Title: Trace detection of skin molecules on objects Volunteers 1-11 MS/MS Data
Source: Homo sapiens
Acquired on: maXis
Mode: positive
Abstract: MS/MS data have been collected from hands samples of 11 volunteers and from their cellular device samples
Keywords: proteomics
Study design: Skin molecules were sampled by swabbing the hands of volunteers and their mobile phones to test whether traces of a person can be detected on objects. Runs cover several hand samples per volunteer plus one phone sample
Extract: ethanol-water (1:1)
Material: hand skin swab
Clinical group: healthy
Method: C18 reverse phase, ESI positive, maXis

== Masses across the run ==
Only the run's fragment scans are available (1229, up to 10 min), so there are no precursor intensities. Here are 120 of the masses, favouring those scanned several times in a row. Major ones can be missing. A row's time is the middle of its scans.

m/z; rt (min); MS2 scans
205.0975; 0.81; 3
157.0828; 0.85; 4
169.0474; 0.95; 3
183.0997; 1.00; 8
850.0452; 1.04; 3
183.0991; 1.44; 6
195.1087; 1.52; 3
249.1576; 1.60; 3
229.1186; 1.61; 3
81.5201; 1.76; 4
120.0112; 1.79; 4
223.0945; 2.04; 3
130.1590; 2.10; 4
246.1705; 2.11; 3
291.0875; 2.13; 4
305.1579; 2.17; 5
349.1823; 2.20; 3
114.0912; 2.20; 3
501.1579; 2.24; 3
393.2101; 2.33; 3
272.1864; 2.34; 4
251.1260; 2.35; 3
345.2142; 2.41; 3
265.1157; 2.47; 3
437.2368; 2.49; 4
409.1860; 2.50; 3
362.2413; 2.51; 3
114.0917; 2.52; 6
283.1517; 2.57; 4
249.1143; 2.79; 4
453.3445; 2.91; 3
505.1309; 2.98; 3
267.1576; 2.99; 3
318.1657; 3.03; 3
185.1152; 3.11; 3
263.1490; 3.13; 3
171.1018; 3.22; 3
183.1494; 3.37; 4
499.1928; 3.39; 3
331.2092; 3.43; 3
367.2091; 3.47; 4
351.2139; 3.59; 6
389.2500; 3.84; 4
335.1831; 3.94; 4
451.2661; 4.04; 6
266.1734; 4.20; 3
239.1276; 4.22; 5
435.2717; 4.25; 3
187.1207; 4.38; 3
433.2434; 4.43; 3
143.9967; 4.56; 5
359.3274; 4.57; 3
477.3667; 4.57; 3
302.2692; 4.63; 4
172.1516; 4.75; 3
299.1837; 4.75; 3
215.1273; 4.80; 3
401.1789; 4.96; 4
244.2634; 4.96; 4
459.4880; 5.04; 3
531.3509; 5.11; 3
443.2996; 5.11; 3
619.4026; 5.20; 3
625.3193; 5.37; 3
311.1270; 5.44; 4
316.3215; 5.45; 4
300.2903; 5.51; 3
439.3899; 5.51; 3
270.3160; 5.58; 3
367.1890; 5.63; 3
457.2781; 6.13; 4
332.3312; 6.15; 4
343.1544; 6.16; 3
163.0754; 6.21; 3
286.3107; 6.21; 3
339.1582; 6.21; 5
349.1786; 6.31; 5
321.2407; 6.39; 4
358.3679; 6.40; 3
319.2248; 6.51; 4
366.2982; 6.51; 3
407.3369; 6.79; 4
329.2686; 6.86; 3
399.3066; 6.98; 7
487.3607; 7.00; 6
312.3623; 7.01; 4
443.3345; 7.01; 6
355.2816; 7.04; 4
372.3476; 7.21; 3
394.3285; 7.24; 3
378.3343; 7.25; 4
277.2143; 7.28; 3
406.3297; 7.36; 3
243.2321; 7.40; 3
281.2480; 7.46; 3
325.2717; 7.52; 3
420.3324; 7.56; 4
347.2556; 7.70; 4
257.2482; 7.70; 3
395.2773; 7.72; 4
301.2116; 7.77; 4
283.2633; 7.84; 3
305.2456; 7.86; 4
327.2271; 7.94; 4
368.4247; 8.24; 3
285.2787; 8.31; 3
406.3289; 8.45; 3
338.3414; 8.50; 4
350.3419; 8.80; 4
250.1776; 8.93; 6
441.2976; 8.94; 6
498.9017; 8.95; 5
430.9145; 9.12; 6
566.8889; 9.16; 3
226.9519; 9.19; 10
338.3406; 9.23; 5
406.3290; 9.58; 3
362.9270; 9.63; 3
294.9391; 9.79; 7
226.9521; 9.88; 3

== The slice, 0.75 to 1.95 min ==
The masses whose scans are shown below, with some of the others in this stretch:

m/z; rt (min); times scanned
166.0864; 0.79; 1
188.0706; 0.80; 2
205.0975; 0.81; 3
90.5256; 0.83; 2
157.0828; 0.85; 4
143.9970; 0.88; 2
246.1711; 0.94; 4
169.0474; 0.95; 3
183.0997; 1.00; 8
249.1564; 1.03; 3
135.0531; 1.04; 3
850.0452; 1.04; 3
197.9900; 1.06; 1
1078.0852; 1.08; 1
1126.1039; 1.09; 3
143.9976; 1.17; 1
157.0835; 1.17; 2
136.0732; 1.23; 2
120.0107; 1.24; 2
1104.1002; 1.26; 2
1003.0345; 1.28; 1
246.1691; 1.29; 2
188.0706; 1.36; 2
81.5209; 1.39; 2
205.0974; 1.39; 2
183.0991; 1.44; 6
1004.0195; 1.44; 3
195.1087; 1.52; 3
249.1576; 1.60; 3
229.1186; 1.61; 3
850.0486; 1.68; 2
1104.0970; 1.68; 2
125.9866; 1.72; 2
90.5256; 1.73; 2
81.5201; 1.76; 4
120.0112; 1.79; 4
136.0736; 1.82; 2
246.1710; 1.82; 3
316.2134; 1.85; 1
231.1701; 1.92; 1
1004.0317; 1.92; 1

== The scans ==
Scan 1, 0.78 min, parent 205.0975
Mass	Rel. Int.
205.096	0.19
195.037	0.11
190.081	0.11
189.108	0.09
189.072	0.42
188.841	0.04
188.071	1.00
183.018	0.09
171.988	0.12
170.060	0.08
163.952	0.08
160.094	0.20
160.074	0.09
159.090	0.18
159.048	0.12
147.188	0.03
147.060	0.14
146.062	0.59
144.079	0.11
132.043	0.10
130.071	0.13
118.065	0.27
The ion is C11H13N2O2+. A better scan would help confirm this. Much of the strong signal is not assigned to this ion.

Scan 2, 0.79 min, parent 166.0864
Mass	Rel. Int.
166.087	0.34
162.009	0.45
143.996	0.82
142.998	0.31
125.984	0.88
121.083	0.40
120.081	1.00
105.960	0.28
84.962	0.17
[M+H]+ of C9H11NO2, probably Phenylalanine, NC(Cc1ccccc1)C(=O)O. Much of the strong signal is not assigned to this ion.

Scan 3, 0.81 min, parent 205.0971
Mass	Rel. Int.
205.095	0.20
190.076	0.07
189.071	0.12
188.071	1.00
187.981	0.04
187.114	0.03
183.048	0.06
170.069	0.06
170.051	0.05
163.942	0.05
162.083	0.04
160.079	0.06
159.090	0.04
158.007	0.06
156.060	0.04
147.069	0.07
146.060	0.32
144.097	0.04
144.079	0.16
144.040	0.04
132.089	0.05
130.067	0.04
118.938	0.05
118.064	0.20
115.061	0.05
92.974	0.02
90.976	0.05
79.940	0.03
[M+H]+ of C11H12N2O2, probably Tryptophan, NC(Cc1c[nH]c2ccccc12)C(=O)O. (p = 0.87).
Peaks:
- 146.060: C9H8NO+ loss of C2H5NO
- 188.071: C11H10NO2+ loss of NH3
- 205.095: C11H13N2O2+ precursor
Chance of each structure for C11H12N2O2 [M+H]+:
- Tryptophan, NC(Cc1c[nH]c2ccccc12)C(=O)O: 87%
- something else: 13%

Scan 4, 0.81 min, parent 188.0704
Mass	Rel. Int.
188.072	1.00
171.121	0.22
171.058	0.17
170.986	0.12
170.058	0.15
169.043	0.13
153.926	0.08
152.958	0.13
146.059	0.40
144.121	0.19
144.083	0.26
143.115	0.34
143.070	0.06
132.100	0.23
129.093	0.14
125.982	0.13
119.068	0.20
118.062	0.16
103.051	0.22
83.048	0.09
Elutes with scan 3, and the two masses fit one molecule, C11H12N2O2, as [M+H]+ there and [M+H-NH3]+ here. From this scan alone: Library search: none. Formula: undetermined. Losses from the precursor: H2O to 170.058, C2H2O to 146.059.

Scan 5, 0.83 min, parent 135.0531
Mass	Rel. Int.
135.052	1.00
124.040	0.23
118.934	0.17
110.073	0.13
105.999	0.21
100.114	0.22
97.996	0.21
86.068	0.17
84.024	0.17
Tentative composition C5H8N2NaO+. This ion alone may not settle the call. Much of the strong signal is not assigned to this ion.

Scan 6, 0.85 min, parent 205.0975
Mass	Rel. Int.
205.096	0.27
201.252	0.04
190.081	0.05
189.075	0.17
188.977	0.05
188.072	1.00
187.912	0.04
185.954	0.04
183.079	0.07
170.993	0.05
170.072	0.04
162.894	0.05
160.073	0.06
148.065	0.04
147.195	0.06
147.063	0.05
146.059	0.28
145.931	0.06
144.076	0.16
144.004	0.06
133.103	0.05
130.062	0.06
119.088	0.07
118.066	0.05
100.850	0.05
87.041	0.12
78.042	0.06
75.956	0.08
Tentative composition C11H13N2O2+. A better scan would help confirm this.

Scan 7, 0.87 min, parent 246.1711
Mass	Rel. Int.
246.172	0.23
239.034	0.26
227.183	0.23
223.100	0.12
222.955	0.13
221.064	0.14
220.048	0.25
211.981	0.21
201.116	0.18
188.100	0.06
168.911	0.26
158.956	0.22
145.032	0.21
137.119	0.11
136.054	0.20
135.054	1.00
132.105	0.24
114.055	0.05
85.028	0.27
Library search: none. Formula: undetermined. Small ions: 114.055 C5H8NO2+, 85.028 C4H5O2+.

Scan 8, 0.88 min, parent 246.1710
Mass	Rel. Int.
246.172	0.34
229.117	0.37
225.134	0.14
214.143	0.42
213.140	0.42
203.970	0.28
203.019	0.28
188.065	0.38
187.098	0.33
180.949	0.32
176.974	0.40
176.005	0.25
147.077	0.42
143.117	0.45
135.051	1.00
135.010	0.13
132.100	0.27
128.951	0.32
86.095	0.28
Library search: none. Formula: undetermined. Losses from the precursor: CH4O to 214.143. Small ions: 86.095 C5H12N+. Often a marker: 86.095 (leucine or isoleucine immonium); isomers are possible.

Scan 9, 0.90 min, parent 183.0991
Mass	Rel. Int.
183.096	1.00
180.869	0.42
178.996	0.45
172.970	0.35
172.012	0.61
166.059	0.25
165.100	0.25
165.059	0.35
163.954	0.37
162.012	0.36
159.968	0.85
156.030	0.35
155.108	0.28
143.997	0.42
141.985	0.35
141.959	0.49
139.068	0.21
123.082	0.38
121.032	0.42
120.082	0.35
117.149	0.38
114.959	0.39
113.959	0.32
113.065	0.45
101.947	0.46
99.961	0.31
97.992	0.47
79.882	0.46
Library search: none. Formula: undetermined.

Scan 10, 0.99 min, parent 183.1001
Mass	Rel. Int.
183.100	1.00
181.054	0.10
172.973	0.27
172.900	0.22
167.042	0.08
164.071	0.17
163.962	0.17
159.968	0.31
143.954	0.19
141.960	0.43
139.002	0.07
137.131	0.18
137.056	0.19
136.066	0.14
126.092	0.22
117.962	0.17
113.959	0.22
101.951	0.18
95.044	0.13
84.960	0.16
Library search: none. Formula: undetermined. Losses from the precursor: C2H6O to 137.056. Small ions: 126.092 C7H12NO+.

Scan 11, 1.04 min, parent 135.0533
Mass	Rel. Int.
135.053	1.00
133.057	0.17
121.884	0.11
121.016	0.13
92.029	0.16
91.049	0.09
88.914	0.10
Tentative composition C5H8N2NaO+. This ion alone may not settle the call.

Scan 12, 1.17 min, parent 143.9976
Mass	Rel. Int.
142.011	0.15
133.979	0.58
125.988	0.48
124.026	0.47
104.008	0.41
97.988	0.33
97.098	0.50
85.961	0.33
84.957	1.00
Reads as inorganic or metal-containing ion. (p = 0.80)

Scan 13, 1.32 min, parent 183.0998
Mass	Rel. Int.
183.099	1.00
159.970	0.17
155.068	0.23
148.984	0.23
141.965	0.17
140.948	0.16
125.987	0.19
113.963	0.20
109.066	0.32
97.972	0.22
Tentatively Ethyl 3-hydroxyhexanoate, CCCC(O)CC(=O)OCC (C8H16O3, [M+Na]+).

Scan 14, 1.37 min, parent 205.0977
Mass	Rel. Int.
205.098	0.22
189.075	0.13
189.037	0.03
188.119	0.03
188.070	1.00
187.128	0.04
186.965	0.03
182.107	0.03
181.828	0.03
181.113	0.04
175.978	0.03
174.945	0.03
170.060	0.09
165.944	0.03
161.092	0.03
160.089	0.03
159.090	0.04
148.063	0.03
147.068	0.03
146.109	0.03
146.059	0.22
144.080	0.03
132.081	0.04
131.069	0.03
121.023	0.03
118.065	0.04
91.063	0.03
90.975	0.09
[M+H]+ of C11H12N2O2, probably Tryptophan, NC(Cc1c[nH]c2ccccc12)C(=O)O. A better scan would help confirm this. (p = 0.86).
Peaks:
- 132.081: C9H10N+ (piece *Cc1c[nH]c2ccccc12)
- 170.060: C11H8NO+ loss of H2O + NH3
- 188.070: C11H10NO2+ loss of NH3
- 205.098: C11H13N2O2+ precursor
Chance of each structure for C11H12N2O2 [M+H]+:
- Tryptophan, NC(Cc1c[nH]c2ccccc12)C(=O)O: 86%
- something else: 14%

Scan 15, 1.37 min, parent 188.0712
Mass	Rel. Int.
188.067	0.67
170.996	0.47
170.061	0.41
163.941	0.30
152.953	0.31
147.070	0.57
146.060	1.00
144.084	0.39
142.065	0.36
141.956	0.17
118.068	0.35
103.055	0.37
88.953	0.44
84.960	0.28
Appears at about the same time as scan 14, and the two masses fit one molecule, C11H12N2O2, as [M+H]+ there and [M+H-NH3]+ here. From this scan alone: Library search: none. Formula: undetermined. Losses from the precursor: C2H2O to 146.060, CH2O2 to 142.065. Small ions: 142.065 C10H8N+, 103.055 C8H7+.

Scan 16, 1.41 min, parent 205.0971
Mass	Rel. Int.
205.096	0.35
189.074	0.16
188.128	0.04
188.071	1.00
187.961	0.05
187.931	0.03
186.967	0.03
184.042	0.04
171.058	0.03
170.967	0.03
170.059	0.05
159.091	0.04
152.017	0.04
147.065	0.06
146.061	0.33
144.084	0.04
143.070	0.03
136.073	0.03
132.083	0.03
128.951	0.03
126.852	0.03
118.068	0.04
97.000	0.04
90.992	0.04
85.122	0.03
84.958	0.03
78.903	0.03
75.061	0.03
[M+H]+ of C11H12N2O2, probably Tryptophan, NC(Cc1c[nH]c2ccccc12)C(=O)O. (p = 0.89).
Peaks:
- 146.061: C9H8NO+ loss of C2H5NO
- 170.059: C11H8NO+ loss of H2O + NH3
- 188.071: C11H10NO2+ loss of NH3
- 205.096: C11H13N2O2+ precursor
Chance of each structure for C11H12N2O2 [M+H]+:
- Tryptophan, NC(Cc1c[nH]c2ccccc12)C(=O)O: 89%
- something else: 11%

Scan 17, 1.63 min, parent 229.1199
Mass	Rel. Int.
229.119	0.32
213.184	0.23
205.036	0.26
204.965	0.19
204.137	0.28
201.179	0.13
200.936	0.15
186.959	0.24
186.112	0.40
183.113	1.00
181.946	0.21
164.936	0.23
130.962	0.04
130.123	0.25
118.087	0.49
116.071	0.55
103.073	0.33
C10H17N2O4+; most likely C10H16N2O4 as [M+H]+. No structure assigned. (p = 0.76). Class: Carboxylic acids and derivatives.
Peaks:
- 116.071: C5H10NO2+ loss of C5H7NO2
- 118.087: C5H12NO2+ loss of C5H5NO2
- 130.123: C7H16NO+ loss of C3HNO3
- 183.113: C9H15N2O2+ loss of CH2O2
- 186.112: C9H16NO3+ loss of HNCO
- 229.119: C10H17N2O4+ precursor
Chance of each structure for C10H16N2O4 [M+H]+:
- Pyroglutamylvaline, CC(C)C(NC(=O)C1CCC(=O)N1)C(=O)O: 25%
- something else: 75%

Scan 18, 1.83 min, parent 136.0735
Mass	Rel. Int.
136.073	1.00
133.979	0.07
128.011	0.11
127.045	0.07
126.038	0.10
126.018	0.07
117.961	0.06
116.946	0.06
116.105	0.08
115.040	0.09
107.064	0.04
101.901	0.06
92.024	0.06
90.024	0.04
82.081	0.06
Tentative composition C6H11NNaO+. This ion alone may not settle the call.

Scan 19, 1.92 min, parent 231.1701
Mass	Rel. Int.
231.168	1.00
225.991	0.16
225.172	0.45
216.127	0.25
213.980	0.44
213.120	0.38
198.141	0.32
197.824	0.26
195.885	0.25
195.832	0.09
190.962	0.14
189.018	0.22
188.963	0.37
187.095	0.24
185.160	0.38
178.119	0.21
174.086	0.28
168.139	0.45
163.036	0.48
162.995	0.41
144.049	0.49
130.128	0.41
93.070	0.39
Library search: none. Formula: undetermined. Small ions: 168.139 C10H18NO+.

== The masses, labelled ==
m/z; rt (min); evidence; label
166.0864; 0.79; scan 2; likely Phenylalanine, C9H11NO2 [M+H]+ (the spectrum may be mixed)
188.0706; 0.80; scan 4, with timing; probably [M+H-NH3]+ of the molecule that gives 205.0975 (likely Tryptophan)
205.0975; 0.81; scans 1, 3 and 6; likely Tryptophan, C11H12N2O2 [M+H]+
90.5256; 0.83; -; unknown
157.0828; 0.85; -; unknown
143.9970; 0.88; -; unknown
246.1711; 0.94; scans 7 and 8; unknown
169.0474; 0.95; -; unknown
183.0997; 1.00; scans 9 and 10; unknown
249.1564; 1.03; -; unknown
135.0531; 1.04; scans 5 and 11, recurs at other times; tentatively C5H8N2NaO+ (the spectrum may be mixed) (perhaps background, or a peak's tail)
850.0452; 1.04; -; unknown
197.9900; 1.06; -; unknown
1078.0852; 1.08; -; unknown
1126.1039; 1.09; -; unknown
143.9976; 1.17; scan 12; probably an inorganic or metal-containing ion
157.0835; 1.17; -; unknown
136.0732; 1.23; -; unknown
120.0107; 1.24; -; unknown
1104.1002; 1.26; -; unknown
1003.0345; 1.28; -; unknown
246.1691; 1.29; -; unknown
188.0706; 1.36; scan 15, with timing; probably [M+H-NH3]+ of the molecule that gives 205.0974 (likely Tryptophan)
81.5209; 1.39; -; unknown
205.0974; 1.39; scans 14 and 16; likely Tryptophan, C11H12N2O2 [M+H]+
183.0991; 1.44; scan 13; tentatively Ethyl 3-hydroxyhexanoate, C8H16O3 [M+Na]+
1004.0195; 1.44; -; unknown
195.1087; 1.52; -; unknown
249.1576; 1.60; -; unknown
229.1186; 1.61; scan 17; probably C10H16N2O4 [M+H]+
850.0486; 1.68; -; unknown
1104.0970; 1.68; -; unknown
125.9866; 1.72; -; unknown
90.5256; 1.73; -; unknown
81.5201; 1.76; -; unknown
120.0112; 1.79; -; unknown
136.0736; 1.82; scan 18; tentatively C6H11NNaO+
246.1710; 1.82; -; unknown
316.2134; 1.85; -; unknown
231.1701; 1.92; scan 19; unknown
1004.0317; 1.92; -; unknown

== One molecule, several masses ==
- At 0.81 min, 2 masses probably come from one molecule, likely Tryptophan (C11H12N2O2): 205.0975 [M+H]+ and 188.0706 [M+H-NH3]+.
- At 1.39 min, 2 masses probably come from one molecule, likely Tryptophan (C11H12N2O2): 205.0974 [M+H]+ and 188.0706 [M+H-NH3]+.